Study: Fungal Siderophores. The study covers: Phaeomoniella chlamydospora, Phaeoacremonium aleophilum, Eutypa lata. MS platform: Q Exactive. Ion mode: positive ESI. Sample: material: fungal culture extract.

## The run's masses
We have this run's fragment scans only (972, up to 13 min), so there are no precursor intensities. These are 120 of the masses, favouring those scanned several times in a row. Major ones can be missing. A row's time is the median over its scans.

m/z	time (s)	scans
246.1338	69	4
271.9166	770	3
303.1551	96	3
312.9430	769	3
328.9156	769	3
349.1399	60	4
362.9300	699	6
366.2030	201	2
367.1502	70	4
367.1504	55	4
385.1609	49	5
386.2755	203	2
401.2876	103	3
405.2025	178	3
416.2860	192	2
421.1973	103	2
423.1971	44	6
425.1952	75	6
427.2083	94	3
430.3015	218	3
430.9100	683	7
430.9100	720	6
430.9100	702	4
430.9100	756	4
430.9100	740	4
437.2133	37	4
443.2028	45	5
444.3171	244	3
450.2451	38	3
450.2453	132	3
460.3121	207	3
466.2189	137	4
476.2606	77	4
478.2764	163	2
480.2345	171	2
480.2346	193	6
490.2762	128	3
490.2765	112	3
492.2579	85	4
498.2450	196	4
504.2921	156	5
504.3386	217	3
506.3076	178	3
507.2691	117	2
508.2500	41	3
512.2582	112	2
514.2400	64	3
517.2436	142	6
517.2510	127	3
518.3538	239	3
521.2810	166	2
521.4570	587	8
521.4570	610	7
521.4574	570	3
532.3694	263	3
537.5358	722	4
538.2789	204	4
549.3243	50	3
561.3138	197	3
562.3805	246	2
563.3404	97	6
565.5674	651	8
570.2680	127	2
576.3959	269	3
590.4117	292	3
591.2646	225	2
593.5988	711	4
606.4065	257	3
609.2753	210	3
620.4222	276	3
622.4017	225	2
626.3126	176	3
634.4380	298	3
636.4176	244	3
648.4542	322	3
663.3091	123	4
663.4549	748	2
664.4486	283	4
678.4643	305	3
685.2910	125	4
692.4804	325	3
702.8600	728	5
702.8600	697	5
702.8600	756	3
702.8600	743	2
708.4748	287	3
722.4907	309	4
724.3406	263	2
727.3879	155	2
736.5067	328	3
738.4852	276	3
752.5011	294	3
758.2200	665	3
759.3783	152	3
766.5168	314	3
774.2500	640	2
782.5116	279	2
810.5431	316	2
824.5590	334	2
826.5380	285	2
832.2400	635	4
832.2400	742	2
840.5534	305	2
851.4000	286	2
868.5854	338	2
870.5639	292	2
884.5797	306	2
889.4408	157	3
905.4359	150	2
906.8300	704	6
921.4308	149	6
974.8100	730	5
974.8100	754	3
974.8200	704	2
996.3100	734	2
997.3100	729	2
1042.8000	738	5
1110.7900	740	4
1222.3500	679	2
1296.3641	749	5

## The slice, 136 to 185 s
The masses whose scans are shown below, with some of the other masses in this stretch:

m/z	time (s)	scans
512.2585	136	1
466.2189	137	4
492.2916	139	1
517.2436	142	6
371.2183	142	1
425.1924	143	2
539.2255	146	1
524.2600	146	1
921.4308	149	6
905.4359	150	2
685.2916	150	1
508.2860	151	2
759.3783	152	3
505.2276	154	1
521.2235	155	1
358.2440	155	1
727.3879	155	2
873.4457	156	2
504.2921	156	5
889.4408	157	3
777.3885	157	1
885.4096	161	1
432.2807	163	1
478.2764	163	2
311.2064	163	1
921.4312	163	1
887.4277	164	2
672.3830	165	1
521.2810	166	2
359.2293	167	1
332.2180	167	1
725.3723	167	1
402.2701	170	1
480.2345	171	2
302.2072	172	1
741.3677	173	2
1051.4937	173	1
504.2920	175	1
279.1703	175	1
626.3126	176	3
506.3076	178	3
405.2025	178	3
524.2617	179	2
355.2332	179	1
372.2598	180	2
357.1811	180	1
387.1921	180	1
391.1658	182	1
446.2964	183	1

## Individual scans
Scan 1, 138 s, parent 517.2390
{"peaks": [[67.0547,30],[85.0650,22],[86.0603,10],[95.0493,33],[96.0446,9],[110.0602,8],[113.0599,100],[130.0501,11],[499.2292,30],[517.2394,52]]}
Neutral losses: H2O to 499.2292. Low-mass fragments fit 130.0501 C5H8NO3+, 86.0603 C4H8NO+, 67.0547 C5H7+. Formula candidates: C23H37N2O11+ 0.38.

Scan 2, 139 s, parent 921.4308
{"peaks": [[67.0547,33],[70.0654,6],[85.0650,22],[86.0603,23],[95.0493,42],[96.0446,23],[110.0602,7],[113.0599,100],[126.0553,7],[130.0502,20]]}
Low-mass fragments fit 130.0502 C5H8NO3+, 86.0603 C4H8NO+, 70.0654 C4H8N+, 67.0547 C5H7+.

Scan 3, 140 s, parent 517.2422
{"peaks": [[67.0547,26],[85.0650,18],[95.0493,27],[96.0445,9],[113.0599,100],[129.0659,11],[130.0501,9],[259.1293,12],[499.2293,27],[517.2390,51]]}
Neutral losses: H2O to 499.2293. Low-mass fragments fit 130.0501 C5H8NO3+, 67.0547 C5H7+. Formula candidates: C23H37N2O11+ 0.10.

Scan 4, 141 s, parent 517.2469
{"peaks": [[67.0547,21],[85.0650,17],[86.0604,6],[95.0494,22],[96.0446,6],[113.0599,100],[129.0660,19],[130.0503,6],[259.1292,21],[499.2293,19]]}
Tentative composition C22H37N4O10+. Another ion of the same compound would help confirm this.
Peaks:
- 67.0547 = C5H7+
- 85.0650 = C5H9O+
- 86.0604 = C4H8NO+
- 95.0494 = C6H7O+
- 96.0446 = C5H6NO+
- 113.0599 = C6H9O2+
- 129.0660 = C5H9N2O2+
- 130.0503 = C5H8NO3+
- 259.1292 = C11H19N2O5+

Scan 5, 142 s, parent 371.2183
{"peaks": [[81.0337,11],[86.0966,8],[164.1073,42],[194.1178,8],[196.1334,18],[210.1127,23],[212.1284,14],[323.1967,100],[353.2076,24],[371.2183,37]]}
Tentative composition C18H31N2O6+.
Peaks:
- 81.0337 = C5H5O+
- 86.0966 = C5H12N+
- 164.1073 = C10H14NO+
- 194.1178 = C11H16NO2+
- 196.1334 = C11H18NO2+
- 210.1127 = C11H16NO3+
- 212.1284 = C11H18NO3+
- 323.1967 = C17H27N2O4+ (CH4O2 lost)
- 353.2076 = C18H29N2O5+ (H2O lost)
- 371.2183 = C18H31N2O6+ (precursor)

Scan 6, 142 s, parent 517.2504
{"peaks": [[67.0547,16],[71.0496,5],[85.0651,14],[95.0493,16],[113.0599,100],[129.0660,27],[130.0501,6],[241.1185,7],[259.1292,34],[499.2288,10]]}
Tentative composition C22H37N4O10+. Another ion of the same compound would help confirm this.
Peaks:
- 67.0547 = C5H7+
- 71.0496 = C4H7O+
- 85.0651 = C5H9O+
- 95.0493 = C6H7O+
- 113.0599 = C6H9O2+
- 129.0660 = C5H9N2O2+
- 130.0501 = C5H8NO3+
- 241.1185 = C11H17N2O4+
- 259.1292 = C11H19N2O5+

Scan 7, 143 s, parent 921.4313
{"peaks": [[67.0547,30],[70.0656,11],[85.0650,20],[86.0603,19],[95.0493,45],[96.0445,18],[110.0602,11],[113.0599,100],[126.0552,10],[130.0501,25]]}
Low-mass fragments fit 130.0501 C5H8NO3+, 86.0603 C4H8NO+, 70.0656 C4H8N+, 67.0547 C5H7+.

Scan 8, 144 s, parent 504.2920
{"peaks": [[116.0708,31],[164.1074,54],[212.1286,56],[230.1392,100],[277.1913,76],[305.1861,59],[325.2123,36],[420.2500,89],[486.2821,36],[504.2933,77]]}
Tentative composition C23H42N3O9+.
Peaks:
- 116.0708 = C5H10NO2+
- 164.1074 = C10H14NO+
- 212.1286 = C11H18NO3+
- 230.1392 = C11H20NO4+
- 277.1913 = C16H25N2O2+
- 325.2123 = C17H29N2O4+
- 420.2500 = C22H34N3O5+
- 486.2821 = C23H40N3O8+ (H2O lost)
- 504.2933 = C23H42N3O9+ (precursor)

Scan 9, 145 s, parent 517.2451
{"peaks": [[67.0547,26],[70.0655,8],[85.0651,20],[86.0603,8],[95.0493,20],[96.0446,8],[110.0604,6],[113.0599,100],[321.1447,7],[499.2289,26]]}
Low-mass fragments fit 86.0603 C4H8NO+, 70.0655 C4H8N+, 67.0547 C5H7+.

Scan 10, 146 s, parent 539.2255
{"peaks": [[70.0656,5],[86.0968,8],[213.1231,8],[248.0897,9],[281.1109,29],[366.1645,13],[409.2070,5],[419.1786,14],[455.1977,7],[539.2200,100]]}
Low-mass fragments fit 86.0968 C5H12N+, 70.0656 C4H8N+. Commonly read as 86.0968 (leucine or isoleucine immonium), 70.0656 (proline immonium), though other structures fit.

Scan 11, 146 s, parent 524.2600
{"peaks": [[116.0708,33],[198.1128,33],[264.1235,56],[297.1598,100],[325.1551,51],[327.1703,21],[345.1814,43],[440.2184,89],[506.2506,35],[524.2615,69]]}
C25H38N3O9+; most likely C25H37N3O9 as [M+H]+. No structure assigned.
Peaks:
- 116.0708 = C5H10NO2+
- 198.1128 = C10H16NO3+
- 264.1235 = C14H18NO4+
- 297.1598 = C18H21N2O2+
- 327.1703 = C19H23N2O3+
- 345.1814 = C19H25N2O4+
- 440.2184 = C24H30N3O5+
- 506.2506 = C25H36N3O8+ (H2O lost)
- 524.2615 = C25H38N3O9+ (precursor)
Possible structures for C25H37N3O9 [M+H]+ (probability):
- CC(C)C(NC(=O)C(Cc1ccccc1)NCC(=O)C(O)C(O)C(O)CO)C(=O)N1CCCC1C(=O)O (in silico) (15%)
- something else (85%)

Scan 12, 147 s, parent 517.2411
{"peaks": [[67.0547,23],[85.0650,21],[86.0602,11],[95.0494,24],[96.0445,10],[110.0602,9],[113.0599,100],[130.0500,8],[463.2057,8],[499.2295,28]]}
Neutral losses: H2O to 499.2295. Low-mass fragments fit 86.0602 C4H8NO+, 67.0547 C5H7+. Formula candidates: C23H37N2O11+ 0.16.

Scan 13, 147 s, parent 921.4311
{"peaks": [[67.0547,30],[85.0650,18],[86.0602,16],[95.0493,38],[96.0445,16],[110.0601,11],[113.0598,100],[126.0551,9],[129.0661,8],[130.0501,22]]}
Low-mass fragments fit 130.0501 C5H8NO3+, 86.0602 C4H8NO+, 67.0547 C5H7+.

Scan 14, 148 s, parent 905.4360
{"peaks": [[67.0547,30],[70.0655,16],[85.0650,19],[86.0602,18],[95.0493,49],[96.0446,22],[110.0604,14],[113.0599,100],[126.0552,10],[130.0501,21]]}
Low-mass fragments fit 130.0501 C5H8NO3+, 86.0602 C4H8NO+, 70.0655 C4H8N+, 67.0547 C5H7+. Commonly read as 70.0655 (proline immonium), though other structures fit.

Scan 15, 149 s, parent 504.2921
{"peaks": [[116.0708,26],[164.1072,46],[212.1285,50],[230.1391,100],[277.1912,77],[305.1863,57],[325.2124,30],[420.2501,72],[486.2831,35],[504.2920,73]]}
Tentative composition C23H42N3O9+.
Peaks:
- 116.0708 = C5H10NO2+
- 164.1072 = C10H14NO+
- 212.1285 = C11H18NO3+
- 230.1391 = C11H20NO4+
- 277.1912 = C16H25N2O2+
- 325.2124 = C17H29N2O4+
- 420.2501 = C22H34N3O5+
- 486.2831 = C23H40N3O8+ (H2O lost)
- 504.2920 = C23H42N3O9+ (precursor)

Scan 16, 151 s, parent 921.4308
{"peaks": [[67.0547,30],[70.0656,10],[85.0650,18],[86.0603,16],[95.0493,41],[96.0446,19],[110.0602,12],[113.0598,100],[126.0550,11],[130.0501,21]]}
Low-mass fragments fit 130.0501 C5H8NO3+, 86.0603 C4H8NO+, 70.0656 C4H8N+, 67.0547 C5H7+.

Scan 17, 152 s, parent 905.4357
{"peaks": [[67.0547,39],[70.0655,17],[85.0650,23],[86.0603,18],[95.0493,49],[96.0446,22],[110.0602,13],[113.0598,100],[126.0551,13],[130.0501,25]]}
Low-mass fragments fit 130.0501 C5H8NO3+, 86.0603 C4H8NO+, 70.0655 C4H8N+, 67.0547 C5H7+. Commonly read as 70.0655 (proline immonium), though other structures fit.

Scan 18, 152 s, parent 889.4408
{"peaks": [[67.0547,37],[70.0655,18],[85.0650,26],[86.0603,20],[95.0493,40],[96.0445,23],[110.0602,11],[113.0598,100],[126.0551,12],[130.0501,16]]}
Tentative composition C39H65N6O17+.
Peaks:
- 67.0547 = C5H7+
- 70.0655 = C4H8N+
- 85.0650 = C5H9O+
- 86.0603 = C4H8NO+
- 95.0493 = C6H7O+
- 96.0445 = C5H6NO+
- 110.0602 = C6H8NO+
- 113.0598 = C6H9O2+
- 126.0551 = C6H8NO2+
- 130.0501 = C5H8NO3+

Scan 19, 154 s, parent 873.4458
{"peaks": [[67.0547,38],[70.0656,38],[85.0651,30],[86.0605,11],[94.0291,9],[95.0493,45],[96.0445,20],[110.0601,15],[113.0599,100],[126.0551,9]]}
Tentative composition C39H65N6O16+.
Peaks:
- 67.0547 = C5H7+
- 70.0656 = C4H8N+
- 85.0651 = C5H9O+
- 86.0605 = C4H8NO+
- 94.0291 = C5H4NO+
- 95.0493 = C6H7O+
- 96.0445 = C5H6NO+
- 110.0601 = C6H8NO+
- 113.0599 = C6H9O2+
- 126.0551 = C6H8NO2+

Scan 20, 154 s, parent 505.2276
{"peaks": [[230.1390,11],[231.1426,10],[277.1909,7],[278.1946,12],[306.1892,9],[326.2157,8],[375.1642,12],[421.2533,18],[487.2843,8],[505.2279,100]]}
No confident match or formula.

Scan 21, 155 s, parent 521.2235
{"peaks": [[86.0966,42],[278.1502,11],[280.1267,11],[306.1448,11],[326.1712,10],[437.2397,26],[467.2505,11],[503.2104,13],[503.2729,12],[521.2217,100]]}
Tentative composition C22H34N4NaO9+. Another ion of the same compound would help confirm this.
Peaks:
- 86.0966 = C5H12N+
- 280.1267 = C11H19N3NaO4+
- 503.2104 = C22H32N4NaO8+ (H2O lost)
- 521.2217 = C22H34N4NaO9+ (precursor)

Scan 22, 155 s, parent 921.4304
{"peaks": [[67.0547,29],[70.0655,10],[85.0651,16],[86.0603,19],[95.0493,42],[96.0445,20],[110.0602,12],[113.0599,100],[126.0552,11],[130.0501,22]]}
Low-mass fragments fit 130.0501 C5H8NO3+, 86.0603 C4H8NO+, 70.0655 C4H8N+, 67.0547 C5H7+.

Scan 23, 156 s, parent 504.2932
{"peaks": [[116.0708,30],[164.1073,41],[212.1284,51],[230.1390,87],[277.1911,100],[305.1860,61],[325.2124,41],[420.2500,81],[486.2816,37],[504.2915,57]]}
Tentative composition C23H42N3O9+.
Peaks:
- 116.0708 = C5H10NO2+
- 164.1073 = C10H14NO+
- 212.1284 = C11H18NO3+
- 230.1390 = C11H20NO4+
- 277.1911 = C16H25N2O2+
- 325.2124 = C17H29N2O4+
- 420.2500 = C22H34N3O5+
- 486.2816 = C23H40N3O8+ (H2O lost)
- 504.2915 = C23H42N3O9+ (precursor)

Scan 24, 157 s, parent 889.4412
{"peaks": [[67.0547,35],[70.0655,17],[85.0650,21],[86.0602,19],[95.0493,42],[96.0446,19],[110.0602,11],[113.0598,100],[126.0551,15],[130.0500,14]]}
Tentative composition C39H65N6O17+.
Peaks:
- 67.0547 = C5H7+
- 70.0655 = C4H8N+
- 85.0650 = C5H9O+
- 86.0602 = C4H8NO+
- 95.0493 = C6H7O+
- 96.0446 = C5H6NO+
- 110.0602 = C6H8NO+
- 113.0598 = C6H9O2+
- 126.0551 = C6H8NO2+
- 130.0500 = C5H8NO3+

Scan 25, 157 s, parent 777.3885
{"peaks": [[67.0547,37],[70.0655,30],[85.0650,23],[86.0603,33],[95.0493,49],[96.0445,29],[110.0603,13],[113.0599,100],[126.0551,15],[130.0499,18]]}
Tentative composition C33H57N6O15+. Another ion of the same compound would help confirm this.
Peaks:
- 67.0547 = C5H7+
- 70.0655 = C4H8N+
- 85.0650 = C5H9O+
- 86.0603 = C4H8NO+
- 95.0493 = C6H7O+
- 96.0445 = C5H6NO+
- 110.0603 = C6H8NO+
- 113.0599 = C6H9O2+
- 126.0551 = C6H8NO2+
- 130.0499 = C5H8NO3+

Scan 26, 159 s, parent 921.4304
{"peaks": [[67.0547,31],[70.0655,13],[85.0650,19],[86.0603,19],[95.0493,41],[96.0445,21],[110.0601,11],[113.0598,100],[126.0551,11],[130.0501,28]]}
Low-mass fragments fit 130.0501 C5H8NO3+, 86.0603 C4H8NO+, 70.0655 C4H8N+, 67.0547 C5H7+.

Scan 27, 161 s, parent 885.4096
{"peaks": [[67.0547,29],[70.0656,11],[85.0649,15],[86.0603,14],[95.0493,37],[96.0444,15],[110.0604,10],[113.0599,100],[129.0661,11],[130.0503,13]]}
Low-mass fragments fit 130.0503 C5H8NO3+, 86.0603 C4H8NO+, 70.0656 C4H8N+, 67.0547 C5H7+.

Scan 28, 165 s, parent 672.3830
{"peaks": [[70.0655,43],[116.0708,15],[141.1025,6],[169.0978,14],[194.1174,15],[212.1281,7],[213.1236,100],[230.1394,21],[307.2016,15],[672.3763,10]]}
Low-mass fragments fit 116.0708 C5H10NO2+, 70.0655 C4H8N+. Commonly read as 70.0655 (proline immonium), though other structures fit.

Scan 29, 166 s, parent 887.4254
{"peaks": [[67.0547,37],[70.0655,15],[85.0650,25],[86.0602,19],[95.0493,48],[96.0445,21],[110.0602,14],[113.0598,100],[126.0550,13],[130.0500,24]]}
Low-mass fragments fit 86.0602 C4H8NO+, 70.0655 C4H8N+, 67.0547 C5H7+. Commonly read as 70.0655 (proline immonium), though other structures fit.

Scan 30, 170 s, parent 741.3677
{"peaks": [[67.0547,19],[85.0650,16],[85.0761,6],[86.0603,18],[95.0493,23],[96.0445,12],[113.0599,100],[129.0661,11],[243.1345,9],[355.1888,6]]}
Low-mass fragments fit 86.0603 C4H8NO+, 85.0761 C4H9N2+, 67.0547 C5H7+.

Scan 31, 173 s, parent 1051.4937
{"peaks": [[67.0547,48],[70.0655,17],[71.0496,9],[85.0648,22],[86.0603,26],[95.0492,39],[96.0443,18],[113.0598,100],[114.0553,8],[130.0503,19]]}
Low-mass fragments fit 130.0503 C5H8NO3+, 114.0553 C5H8NO2+, 86.0603 C4H8NO+, 70.0655 C4H8N+, 67.0547 C5H7+. Commonly read as 70.0655 (proline immonium), though other structures fit.

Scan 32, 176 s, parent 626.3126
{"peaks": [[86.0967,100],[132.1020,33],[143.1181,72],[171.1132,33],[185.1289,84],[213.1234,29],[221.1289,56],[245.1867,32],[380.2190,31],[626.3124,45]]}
Low-mass fragments fit 86.0967 C5H12N+. Commonly read as 86.0967 (leucine or isoleucine immonium), though other structures fit.

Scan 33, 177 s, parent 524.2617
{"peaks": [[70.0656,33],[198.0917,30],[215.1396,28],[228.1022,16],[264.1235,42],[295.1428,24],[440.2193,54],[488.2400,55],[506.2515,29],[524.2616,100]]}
Neutral losses: H2O to 506.2515, 2 H2O to 488.2400. Low-mass fragments fit 70.0656 C4H8N+. Commonly read as 70.0656 (proline immonium), though other structures fit. Formula candidates: C25H38N3O9+ 0.10.

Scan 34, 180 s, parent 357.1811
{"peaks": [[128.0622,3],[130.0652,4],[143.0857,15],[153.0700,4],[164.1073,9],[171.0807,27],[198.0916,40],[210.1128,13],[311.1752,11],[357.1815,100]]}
C20H25N2O4+; most likely C20H24N2O4 as [M+H]+. No structure assigned. Likely class: Carboxylic acids and derivatives.
Peaks:
- 130.0652 = C9H8N+
- 143.0857 = C11H11+
- 153.0700 = C12H9+
- 164.1073 = C10H14NO+
- 171.0807 = C12H11O+
- 198.0916 = C13H12NO+
- 210.1128 = C11H16NO3+
- 311.1752 = C19H23N2O2+ (CH2O2 lost)
- 357.1815 = C20H25N2O4+ (precursor)

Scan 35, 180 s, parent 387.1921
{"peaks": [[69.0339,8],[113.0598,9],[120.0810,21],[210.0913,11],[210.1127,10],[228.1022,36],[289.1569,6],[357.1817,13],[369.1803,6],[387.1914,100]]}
C21H27N2O5+; most likely C21H26N2O5 as [M+H]+. No structure assigned.
Peaks:
- 69.0339 = C4H5O+
- 113.0598 = C6H9O2+
- 120.0810 = C8H10N+
- 210.0913 = C14H12NO+
- 210.1127 = C11H16NO3+
- 228.1022 = C14H14NO2+
- 289.1569 = C16H21N2O3+ (C5H6O2 lost)
- 357.1817 = C20H25N2O4+ (CH2O lost)
- 369.1803 = C21H25N2O4+ (H2O lost)
- 387.1914 = C21H27N2O5+ (precursor)

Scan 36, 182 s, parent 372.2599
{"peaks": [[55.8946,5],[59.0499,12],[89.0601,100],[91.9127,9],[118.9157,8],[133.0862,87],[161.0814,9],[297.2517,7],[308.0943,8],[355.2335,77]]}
C16H38NO8+; most likely C16H34O8 as [M+NH4]+. No structure assigned. Likely class: Organooxygen compounds.
Peaks:
- 59.0499 = C3H7O+
- 89.0601 = C4H9O2+
- 133.0862 = C6H13O3+
- 161.0814 = C7H13O4+
- 355.2335 = C16H35O8+ (NH3 lost)
Possible structures for C16H34O8 [M+NH4]+ (probability):
- COCCOCCOCCOCCOCCOCCOCCOC (8%)
- CC(O)COC(C)COCCOCCOCCOCCOCCO (in silico) (6%)
- OCCCOCCOCCOCCOCCOCCOCCCO (4%)
- something else (82%)

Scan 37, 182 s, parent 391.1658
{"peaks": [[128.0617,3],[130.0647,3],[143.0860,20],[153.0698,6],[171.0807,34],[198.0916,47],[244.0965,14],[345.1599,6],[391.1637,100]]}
C23H23N2O4+; most likely C23H22N2O4 as [M+H]+. No structure assigned.
Peaks:
- 130.0647 = C9H8N+
- 143.0860 = C11H11+
- 153.0698 = C12H9+
- 171.0807 = C12H11O+
- 198.0916 = C13H12NO+
- 244.0965 = C14H14NO3+
- 345.1599 = C22H21N2O2+ (CH2O2 lost)
- 391.1637 = C23H23N2O4+ (precursor)

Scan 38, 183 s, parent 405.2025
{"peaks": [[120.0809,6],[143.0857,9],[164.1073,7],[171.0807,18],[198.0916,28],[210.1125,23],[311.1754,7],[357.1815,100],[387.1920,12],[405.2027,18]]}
Ion formula C21H29N2O6+; adduct and structure open. Likely class: Carboxylic acids and derivatives.
Peaks:
- 120.0809 = C8H10N+
- 143.0857 = C11H11+
- 164.1073 = C10H14NO+
- 171.0807 = C12H11O+
- 198.0916 = C13H12NO+
- 210.1125 = C11H16NO3+
- 311.1754 = C19H23N2O2+ (C2H6O4 lost)
- 357.1815 = C20H25N2O4+ (CH4O2 lost)
- 387.1920 = C21H27N2O5+ (H2O lost)
- 405.2027 = C21H29N2O6+ (precursor)

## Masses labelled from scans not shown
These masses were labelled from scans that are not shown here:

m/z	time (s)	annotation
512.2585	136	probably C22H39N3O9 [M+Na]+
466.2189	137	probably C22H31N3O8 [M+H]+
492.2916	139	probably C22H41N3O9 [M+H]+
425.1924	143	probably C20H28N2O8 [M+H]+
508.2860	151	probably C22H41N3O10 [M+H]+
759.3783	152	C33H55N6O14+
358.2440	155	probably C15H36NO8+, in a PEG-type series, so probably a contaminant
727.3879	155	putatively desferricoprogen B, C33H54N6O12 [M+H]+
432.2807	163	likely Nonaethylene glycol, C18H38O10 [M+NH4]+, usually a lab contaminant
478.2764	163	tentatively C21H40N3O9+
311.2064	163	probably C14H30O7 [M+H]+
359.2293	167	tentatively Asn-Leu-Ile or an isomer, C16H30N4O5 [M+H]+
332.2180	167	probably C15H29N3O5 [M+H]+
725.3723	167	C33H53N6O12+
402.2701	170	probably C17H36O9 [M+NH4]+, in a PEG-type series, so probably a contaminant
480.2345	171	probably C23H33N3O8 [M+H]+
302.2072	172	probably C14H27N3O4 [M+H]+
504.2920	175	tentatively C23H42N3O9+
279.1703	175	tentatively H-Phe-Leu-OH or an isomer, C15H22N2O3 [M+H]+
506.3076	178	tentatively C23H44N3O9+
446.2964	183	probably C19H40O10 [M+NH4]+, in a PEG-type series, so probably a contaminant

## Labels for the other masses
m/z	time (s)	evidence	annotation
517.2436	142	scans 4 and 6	tentatively C22H37N4O10+
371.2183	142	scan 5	tentatively C18H31N2O6+
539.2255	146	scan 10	no label
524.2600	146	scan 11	probably C25H37N3O9 [M+H]+
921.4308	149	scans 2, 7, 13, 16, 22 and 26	no label
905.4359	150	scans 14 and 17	no label
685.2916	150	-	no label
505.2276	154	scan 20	no label
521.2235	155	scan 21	tentatively C22H34N4NaO9+
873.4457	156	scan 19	tentatively C39H65N6O16+
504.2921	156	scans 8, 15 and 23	tentatively C23H42N3O9+
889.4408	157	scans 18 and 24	tentatively C39H65N6O17+
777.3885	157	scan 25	tentatively C33H57N6O15+
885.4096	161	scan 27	no label
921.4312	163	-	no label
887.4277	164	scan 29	no label
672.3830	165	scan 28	no label
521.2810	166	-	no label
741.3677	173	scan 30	no label
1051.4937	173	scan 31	no label
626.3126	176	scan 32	no label
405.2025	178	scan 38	C21H29N2O6+
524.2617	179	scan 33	no label
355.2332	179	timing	probably [M+H]+ of the molecule that gives 372.2598 (C16H34O8), in a PEG-type series, so probably a contaminant
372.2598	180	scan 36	probably C16H34O8 [M+NH4]+, in a PEG-type series, so probably a contaminant
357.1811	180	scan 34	probably C20H24N2O4 [M+H]+
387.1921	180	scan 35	probably C21H26N2O5 [M+H]+
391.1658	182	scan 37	probably C23H22N2O4 [M+H]+

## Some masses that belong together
- At 180 s, 2 masses probably come from one molecule, C16H34O8, in a PEG-type series, so probably a contaminant: 372.2598 [M+NH4]+ and 355.2332 [M+H]+.